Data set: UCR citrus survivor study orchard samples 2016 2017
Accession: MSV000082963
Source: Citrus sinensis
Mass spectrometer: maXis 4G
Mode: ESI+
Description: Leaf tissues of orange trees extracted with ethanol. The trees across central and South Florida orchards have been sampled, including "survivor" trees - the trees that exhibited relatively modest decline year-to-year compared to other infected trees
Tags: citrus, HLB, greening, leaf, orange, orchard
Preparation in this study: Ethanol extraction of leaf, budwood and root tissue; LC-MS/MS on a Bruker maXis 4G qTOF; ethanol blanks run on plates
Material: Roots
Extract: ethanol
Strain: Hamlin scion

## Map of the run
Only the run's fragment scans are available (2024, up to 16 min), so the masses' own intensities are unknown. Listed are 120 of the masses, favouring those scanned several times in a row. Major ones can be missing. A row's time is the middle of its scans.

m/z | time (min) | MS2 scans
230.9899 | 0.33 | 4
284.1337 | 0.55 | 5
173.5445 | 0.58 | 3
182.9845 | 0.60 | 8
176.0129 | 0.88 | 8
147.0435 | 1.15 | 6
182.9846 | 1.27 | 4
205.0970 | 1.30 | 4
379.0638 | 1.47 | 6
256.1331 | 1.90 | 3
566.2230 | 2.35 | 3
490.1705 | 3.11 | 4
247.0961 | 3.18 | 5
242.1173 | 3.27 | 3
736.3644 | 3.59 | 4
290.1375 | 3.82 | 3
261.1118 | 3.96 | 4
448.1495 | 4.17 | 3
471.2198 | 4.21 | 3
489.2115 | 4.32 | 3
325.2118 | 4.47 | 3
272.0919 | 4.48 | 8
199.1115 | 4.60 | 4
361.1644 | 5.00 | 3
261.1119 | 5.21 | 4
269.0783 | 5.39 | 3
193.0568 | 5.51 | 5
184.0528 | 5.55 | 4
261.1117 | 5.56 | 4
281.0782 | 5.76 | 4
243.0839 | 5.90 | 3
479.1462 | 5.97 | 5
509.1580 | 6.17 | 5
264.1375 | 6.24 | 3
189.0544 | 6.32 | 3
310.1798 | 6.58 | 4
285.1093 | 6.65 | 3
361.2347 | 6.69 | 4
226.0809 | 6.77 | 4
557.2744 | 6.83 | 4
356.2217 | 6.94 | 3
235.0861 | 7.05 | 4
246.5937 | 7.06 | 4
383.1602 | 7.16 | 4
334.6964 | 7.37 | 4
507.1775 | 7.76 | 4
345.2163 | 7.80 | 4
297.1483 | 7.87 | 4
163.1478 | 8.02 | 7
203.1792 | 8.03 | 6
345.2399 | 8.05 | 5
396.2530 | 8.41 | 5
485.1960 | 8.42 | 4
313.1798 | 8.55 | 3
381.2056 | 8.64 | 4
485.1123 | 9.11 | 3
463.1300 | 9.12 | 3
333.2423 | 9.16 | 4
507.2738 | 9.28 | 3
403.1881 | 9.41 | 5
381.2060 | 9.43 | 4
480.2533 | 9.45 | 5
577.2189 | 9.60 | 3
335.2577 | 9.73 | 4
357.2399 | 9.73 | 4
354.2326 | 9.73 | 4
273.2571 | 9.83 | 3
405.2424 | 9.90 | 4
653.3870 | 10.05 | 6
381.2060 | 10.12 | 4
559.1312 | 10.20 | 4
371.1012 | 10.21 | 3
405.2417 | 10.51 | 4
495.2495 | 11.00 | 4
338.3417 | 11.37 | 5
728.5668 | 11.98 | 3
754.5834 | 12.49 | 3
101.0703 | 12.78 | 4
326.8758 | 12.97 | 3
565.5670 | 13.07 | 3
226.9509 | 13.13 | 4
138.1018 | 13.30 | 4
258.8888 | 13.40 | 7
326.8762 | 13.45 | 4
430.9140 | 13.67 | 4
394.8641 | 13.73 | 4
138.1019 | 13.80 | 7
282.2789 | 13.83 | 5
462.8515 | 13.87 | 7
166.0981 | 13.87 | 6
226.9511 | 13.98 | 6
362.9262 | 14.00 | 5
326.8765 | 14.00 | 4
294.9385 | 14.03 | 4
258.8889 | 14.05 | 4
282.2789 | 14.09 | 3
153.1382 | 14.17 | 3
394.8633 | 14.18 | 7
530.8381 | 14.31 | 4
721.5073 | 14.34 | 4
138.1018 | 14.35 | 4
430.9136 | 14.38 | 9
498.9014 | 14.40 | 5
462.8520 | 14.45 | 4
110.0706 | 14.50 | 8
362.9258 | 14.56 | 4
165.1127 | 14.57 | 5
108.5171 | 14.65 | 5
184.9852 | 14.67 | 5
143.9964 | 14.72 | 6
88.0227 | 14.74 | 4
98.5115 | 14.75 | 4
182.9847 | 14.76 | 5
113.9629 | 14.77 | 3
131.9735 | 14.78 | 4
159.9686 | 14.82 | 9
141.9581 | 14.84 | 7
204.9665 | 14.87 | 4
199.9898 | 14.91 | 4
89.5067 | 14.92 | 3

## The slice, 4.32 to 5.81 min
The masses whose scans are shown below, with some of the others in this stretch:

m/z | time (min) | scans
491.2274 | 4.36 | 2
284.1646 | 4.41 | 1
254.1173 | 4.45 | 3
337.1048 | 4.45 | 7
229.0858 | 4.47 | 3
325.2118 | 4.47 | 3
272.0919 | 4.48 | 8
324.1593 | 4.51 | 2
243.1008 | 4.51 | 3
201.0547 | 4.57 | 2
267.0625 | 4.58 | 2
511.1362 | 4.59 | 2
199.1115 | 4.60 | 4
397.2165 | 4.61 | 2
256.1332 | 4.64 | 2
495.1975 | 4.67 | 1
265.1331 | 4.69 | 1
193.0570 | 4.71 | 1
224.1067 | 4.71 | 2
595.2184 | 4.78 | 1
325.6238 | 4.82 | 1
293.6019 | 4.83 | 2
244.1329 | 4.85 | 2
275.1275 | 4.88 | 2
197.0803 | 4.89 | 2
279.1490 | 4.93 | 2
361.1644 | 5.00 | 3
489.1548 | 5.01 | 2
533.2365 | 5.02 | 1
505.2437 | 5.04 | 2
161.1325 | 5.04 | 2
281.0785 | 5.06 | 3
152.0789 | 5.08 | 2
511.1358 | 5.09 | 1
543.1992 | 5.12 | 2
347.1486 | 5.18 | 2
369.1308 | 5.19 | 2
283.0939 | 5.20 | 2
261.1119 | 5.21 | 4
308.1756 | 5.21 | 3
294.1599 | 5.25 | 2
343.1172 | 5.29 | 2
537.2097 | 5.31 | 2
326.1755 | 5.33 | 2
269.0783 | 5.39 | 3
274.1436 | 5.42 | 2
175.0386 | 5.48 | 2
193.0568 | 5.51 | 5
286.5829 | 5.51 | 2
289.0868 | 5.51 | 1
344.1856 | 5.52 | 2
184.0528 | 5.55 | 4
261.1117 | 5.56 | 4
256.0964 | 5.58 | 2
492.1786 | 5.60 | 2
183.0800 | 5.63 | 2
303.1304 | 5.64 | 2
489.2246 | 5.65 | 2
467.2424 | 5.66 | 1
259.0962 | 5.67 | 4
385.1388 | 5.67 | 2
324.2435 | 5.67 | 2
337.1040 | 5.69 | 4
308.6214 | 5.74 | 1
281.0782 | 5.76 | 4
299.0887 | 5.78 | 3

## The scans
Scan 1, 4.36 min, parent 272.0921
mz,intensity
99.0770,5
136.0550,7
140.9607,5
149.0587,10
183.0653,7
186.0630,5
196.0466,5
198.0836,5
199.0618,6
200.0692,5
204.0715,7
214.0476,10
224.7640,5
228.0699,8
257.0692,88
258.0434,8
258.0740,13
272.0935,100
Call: Fragments: 214.0476 C12H8NO3+, 200.0692 C12H10NO2+, 183.0653 C9H11O4+, 149.0587 C9H9O2+. Tentative composition C15H14NO4+.

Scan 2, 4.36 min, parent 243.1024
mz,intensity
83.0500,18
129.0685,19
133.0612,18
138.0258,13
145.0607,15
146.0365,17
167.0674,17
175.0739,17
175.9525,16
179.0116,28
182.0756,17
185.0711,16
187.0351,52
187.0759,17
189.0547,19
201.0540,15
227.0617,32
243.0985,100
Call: Composition C15H15O3+; not identified further. A better scan would help confirm this.

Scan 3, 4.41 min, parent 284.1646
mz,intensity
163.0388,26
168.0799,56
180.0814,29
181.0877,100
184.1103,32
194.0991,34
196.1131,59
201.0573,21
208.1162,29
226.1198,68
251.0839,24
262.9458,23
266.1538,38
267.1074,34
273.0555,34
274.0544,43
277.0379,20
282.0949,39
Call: Fragment formulas: 266.1538 C18H20NO+, 196.1131 C14H14N+, 184.1103 C13H14N+, 168.0799 C12H10N+. C18H22NO2+; most likely C18H21NO2 as [M+H]+. No structure assigned.

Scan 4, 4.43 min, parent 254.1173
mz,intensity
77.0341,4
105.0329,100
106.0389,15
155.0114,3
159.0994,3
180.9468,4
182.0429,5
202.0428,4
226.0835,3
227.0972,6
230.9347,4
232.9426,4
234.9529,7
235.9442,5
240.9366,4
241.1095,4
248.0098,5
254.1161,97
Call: Composition C16H16NO2+; not identified further. A better scan would help confirm this.

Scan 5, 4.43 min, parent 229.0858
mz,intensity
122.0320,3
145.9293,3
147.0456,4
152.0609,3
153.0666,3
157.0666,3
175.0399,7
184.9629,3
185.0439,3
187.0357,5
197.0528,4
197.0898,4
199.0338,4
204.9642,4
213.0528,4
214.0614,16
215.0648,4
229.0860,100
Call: Assigned ions: 213.0528 C13H9O3+, 175.0399 C10H7O3+. Composition C14H13O3+; not identified further.

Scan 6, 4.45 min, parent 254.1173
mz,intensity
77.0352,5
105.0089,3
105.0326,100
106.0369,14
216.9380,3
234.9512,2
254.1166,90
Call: Composition C16H16NO2+; not identified further. A better scan would help confirm this.

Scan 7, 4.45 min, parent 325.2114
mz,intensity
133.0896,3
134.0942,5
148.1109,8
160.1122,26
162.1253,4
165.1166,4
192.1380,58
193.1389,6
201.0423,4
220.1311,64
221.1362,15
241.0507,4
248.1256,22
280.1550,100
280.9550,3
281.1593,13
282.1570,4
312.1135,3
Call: Fragments: 280.1550 C15H22NO4+, 220.1311 C13H18NO2+. Tentative composition C17H29N2O4+.
Candidates for C17H25NO4 [M+NH4]+, with the chance of each: COCC(=O)N(c1c(C)cccc1C)C(C)C(=O)OC(C)C 0.34; other 0.66

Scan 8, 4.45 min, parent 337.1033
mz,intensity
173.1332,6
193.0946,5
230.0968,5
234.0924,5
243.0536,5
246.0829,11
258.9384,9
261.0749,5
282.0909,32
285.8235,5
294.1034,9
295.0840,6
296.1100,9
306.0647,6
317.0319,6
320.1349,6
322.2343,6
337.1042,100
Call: Tentative composition C18H18NaO5+. This ion alone may not settle the call.

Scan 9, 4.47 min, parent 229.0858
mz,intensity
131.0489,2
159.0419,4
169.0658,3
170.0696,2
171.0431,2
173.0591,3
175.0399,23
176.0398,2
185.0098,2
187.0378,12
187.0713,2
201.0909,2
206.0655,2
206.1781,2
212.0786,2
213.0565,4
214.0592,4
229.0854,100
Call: C14H13O3+; most likely C14H12O3 as [M+H]+. No structure assigned. Class: Coumarins and derivatives. A better scan would help confirm this.
Candidates for C14H12O3 [M+H]+, with the chance of each: Seselin, CC1(C)C=Cc2c(ccc3ccc(=O)oc23)O1 0.08; angenomalin, C=C(C)C1Cc2c(ccc3ccc(=O)oc23)O1 0.07; other 0.85

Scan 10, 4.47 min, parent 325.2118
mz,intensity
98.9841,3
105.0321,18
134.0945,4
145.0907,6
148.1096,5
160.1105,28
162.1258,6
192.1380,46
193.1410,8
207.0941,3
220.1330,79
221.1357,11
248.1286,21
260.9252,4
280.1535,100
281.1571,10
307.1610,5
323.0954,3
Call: Assigned product ions: 280.1535 C15H22NO4+, 248.1286 C14H18NO3+, 220.1330 C13H18NO2+, 192.1380 C12H18NO+, 160.1105 C11H14N+, 105.0321 C7H5O+. Tentative composition C17H29N2O4+.
Candidates for C17H25NO4 [M+NH4]+, with the chance of each: COCC(=O)N(c1c(C)cccc1C)C(C)C(=O)OC(C)C 0.34; other 0.66

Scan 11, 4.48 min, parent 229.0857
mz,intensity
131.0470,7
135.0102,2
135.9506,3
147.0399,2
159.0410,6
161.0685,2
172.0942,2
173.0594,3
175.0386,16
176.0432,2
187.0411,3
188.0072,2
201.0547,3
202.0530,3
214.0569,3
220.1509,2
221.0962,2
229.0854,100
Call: Assigned ions: 201.0547 C12H9O3+, 175.0386 C10H7O3+, 173.0594 C11H9O2+. Composition C14H13O3+; not identified further.

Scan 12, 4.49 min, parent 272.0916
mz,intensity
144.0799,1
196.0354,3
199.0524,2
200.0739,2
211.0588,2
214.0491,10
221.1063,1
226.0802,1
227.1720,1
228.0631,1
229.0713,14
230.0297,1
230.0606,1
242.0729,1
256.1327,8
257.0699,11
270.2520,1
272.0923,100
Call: Composition C15H14NO4+; not identified further. A better scan would help confirm this.

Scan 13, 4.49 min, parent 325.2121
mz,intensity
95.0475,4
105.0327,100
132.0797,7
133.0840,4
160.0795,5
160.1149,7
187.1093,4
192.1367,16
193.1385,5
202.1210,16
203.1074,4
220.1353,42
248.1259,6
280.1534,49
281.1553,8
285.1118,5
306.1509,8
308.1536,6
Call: Tentative composition C17H29N2O4+.

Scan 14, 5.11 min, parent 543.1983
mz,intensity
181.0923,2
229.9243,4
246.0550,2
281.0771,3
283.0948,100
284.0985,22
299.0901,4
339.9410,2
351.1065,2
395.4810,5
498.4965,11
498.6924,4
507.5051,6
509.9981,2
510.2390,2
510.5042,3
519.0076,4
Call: Tentative composition C27H36KO9+. This ion alone may not settle the call.

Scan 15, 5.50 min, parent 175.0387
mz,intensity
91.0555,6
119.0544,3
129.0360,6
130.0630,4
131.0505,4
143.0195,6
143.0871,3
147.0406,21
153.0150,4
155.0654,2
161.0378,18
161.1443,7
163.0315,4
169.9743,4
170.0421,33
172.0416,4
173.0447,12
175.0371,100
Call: Composition C10H7O3+; not identified further. A better scan would help confirm this.

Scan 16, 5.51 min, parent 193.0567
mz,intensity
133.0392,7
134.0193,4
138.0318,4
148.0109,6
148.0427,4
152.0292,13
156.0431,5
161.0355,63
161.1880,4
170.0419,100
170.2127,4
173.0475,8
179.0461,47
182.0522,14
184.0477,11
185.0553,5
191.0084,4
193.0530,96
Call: Probably not a sample metabolite as such: calcium adduct ion, CaC6H17O2S+.

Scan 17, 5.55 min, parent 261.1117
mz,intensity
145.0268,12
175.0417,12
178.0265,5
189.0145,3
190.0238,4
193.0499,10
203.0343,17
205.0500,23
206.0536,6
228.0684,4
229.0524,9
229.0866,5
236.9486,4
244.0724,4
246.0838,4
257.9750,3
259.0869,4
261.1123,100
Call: Assigned ions: 205.0500 C11H9O4+, 203.0343 C11H7O4+, 193.0499 C10H9O4+, 145.0268 C9H5O2+. Tentative composition C15H17O4+.
Candidates for C15H16O4 [M+H]+, with the chance of each: 5-hydroxy-7-methoxy-6-(3-methylbut-2-enyl)chromen-2-one, COc1cc2oc(=O)ccc2c(O)c1CC=C(C)C 0.05; Celerin, C=CC(C)(C)c1cc(OC)c(O)c2oc(=O)ccc12 0.03; COc1c(CC=C(C)C)c(O)cc2oc(=O)ccc12 0.03; other 0.89

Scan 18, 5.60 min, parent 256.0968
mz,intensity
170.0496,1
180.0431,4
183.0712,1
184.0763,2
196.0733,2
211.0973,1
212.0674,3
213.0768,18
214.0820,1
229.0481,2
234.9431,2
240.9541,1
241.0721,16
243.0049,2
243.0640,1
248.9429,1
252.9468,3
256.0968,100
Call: Fragment formulas: 196.0733 C13H10NO+, 184.0763 C12H10NO+. C15H14NO3+; most likely C15H13NO3 as [M+H]+. No structure assigned.

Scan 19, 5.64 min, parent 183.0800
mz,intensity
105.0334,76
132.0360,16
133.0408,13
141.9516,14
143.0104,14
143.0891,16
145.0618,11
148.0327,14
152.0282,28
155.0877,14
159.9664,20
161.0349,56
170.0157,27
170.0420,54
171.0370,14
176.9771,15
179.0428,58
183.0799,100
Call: Composition C13H11O+; not identified further. A better scan would help confirm this. Much of the strong signal is not assigned to this ion.

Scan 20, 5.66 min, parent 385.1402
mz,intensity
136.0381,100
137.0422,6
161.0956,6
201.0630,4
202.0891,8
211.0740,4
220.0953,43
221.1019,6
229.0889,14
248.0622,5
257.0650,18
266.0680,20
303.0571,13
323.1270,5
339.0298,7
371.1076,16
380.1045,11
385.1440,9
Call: Assigned product ions: 220.0953 C12H14NO3+, 211.0740 C14H11O2+, 161.0956 C11H13O+, 136.0381 C7H6NO2+. Tentative composition C20H21N2O6+.

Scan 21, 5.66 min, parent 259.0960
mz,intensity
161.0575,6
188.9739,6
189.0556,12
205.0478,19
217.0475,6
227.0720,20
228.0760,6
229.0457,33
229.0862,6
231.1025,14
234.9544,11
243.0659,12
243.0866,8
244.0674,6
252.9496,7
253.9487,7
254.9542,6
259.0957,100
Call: Peaks explained: 231.1025 C14H15O3+, 205.0478 C11H9O4+, 189.0556 C11H9O3+. Composition C15H15O4+; not identified further.

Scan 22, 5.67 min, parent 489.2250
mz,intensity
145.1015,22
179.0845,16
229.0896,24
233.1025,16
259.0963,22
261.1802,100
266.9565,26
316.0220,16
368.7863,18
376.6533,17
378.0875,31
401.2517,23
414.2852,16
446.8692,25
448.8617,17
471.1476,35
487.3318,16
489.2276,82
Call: Composition C28H34NaO6+; not identified further. A better scan would help confirm this. Much of the strong signal is not assigned to this ion.

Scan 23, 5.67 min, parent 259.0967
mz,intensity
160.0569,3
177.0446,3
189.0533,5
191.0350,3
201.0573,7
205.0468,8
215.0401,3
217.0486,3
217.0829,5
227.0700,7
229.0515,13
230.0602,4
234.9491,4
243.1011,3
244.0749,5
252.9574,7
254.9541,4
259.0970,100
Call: Assigned ions: 227.0700 C14H11O3+, 217.0486 C12H9O4+, 191.0350 C10H7O4+, 189.0533 C11H9O3+. Tentative composition C15H15O4+.

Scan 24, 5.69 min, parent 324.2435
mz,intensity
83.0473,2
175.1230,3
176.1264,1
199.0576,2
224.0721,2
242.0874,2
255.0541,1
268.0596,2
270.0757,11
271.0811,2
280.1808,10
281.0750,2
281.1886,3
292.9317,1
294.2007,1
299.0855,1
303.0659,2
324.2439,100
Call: Peaks explained: 280.1808 C18H22N3+, 175.1230 C11H15N2+. Tentative composition C21H30N3+.

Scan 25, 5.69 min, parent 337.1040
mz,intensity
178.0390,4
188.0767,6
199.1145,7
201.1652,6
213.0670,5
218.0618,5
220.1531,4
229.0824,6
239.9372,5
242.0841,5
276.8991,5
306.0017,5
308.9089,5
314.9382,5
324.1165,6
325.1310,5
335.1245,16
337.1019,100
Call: Tentative composition C18H18NaO5+. This ion alone may not settle the call.

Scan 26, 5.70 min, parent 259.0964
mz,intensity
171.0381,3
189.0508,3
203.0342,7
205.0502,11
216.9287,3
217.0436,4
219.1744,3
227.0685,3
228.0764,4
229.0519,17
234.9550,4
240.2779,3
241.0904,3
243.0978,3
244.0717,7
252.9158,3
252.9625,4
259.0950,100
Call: Assigned product ions: 227.0685 C14H11O3+, 205.0502 C11H9O4+, 203.0342 C11H7O4+. Composition C15H15O4+; not identified further.

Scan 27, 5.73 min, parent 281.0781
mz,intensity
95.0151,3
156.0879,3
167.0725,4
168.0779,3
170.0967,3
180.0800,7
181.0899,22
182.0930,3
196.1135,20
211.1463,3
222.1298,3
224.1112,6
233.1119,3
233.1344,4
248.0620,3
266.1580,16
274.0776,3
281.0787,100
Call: Tentative composition C15H14NaO4+. A better scan would help confirm this.

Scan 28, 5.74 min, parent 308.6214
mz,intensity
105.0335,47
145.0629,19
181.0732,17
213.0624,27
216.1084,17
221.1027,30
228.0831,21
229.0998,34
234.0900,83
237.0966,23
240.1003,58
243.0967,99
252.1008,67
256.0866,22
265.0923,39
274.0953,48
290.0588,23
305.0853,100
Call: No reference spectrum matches. Formula: undetermined.

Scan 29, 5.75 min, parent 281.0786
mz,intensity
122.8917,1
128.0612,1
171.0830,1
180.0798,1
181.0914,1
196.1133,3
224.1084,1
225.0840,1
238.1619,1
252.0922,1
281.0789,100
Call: Tentative composition C15H14NaO4+. A better scan would help confirm this.

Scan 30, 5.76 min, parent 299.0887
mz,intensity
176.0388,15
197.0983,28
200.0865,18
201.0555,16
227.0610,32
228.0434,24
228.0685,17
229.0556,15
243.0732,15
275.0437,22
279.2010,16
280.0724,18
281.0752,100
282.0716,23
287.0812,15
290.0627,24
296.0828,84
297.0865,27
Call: Assigned ions: 281.0752 C15H14NaO4+, 201.0555 C12H9O3+. Tentative composition C15H16NaO5+. Much of the strong signal is not assigned to this ion.

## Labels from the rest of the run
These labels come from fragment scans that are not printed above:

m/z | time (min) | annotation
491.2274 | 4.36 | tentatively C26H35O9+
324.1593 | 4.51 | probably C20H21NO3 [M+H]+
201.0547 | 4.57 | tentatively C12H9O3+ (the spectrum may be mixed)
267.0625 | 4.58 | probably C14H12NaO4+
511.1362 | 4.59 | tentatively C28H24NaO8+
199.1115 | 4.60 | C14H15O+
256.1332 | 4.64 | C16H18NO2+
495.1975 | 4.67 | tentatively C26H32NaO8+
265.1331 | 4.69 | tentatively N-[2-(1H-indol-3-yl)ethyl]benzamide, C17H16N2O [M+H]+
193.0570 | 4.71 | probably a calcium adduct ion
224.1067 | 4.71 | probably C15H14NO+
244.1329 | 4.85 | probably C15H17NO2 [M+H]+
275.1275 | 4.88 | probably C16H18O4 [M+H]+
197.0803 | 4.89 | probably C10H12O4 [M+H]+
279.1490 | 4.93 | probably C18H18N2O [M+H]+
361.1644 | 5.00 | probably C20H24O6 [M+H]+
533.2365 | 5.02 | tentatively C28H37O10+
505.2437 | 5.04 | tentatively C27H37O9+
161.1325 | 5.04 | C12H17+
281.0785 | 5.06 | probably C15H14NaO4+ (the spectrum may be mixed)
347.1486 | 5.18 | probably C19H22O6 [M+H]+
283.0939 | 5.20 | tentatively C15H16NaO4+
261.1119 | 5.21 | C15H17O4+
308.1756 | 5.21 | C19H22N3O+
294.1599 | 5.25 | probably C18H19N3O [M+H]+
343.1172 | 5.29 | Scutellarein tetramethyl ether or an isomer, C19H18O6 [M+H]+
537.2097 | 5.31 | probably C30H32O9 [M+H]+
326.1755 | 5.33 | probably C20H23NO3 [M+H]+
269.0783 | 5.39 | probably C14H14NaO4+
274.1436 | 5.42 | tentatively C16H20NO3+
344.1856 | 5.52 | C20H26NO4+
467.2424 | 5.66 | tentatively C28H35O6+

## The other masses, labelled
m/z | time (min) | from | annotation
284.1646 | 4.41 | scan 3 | probably C18H21NO2 [M+H]+
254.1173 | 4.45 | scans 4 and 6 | probably C16H16NO2+
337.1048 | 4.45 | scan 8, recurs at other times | tentatively C18H18NaO5+ (perhaps background, or a peak's tail)
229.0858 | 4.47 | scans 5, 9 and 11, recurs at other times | probably C14H12O3 [M+H]+ (perhaps background, or a peak's tail)
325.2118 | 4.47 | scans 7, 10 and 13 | tentatively C17H29N2O4+
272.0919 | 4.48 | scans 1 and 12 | tentatively C15H14NO4+
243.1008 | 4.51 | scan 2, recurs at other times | probably C15H15O3+ (perhaps background, or a peak's tail)
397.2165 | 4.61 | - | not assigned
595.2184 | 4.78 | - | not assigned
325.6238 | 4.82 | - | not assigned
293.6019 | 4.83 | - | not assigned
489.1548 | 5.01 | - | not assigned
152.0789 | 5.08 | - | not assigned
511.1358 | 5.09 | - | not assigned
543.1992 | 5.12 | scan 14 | tentatively C27H36KO9+
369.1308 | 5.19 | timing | probably [M+Na]+ of the molecule that gives 347.1486 (C19H22O6)
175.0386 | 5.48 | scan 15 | probably C10H7O3+
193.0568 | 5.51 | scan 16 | probably a calcium adduct ion
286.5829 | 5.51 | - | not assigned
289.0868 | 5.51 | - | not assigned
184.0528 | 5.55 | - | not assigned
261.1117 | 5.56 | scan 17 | tentatively C15H17O4+
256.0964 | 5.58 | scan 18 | probably C15H13NO3 [M+H]+
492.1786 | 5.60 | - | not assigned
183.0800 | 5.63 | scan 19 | probably C13H11O+ (the spectrum may be mixed)
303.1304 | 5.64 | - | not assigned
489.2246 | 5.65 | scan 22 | probably C28H34NaO6+ (the spectrum may be mixed)
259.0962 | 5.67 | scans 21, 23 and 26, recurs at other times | probably C15H15O4+ (perhaps background, or a peak's tail)
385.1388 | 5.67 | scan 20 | tentatively C20H21N2O6+
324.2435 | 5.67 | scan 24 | tentatively C21H30N3+
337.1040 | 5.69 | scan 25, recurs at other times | tentatively C18H18NaO5+ (perhaps background, or a peak's tail)
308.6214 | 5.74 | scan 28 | not assigned
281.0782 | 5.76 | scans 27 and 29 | tentatively C15H14NaO4+
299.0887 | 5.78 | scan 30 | tentatively C15H16NaO5+ (the spectrum may be mixed)

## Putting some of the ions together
- At 5.18 min, 2 masses probably come from one molecule, C19H22O6: 347.1486 [M+H]+ and 369.1308 [M+Na]+.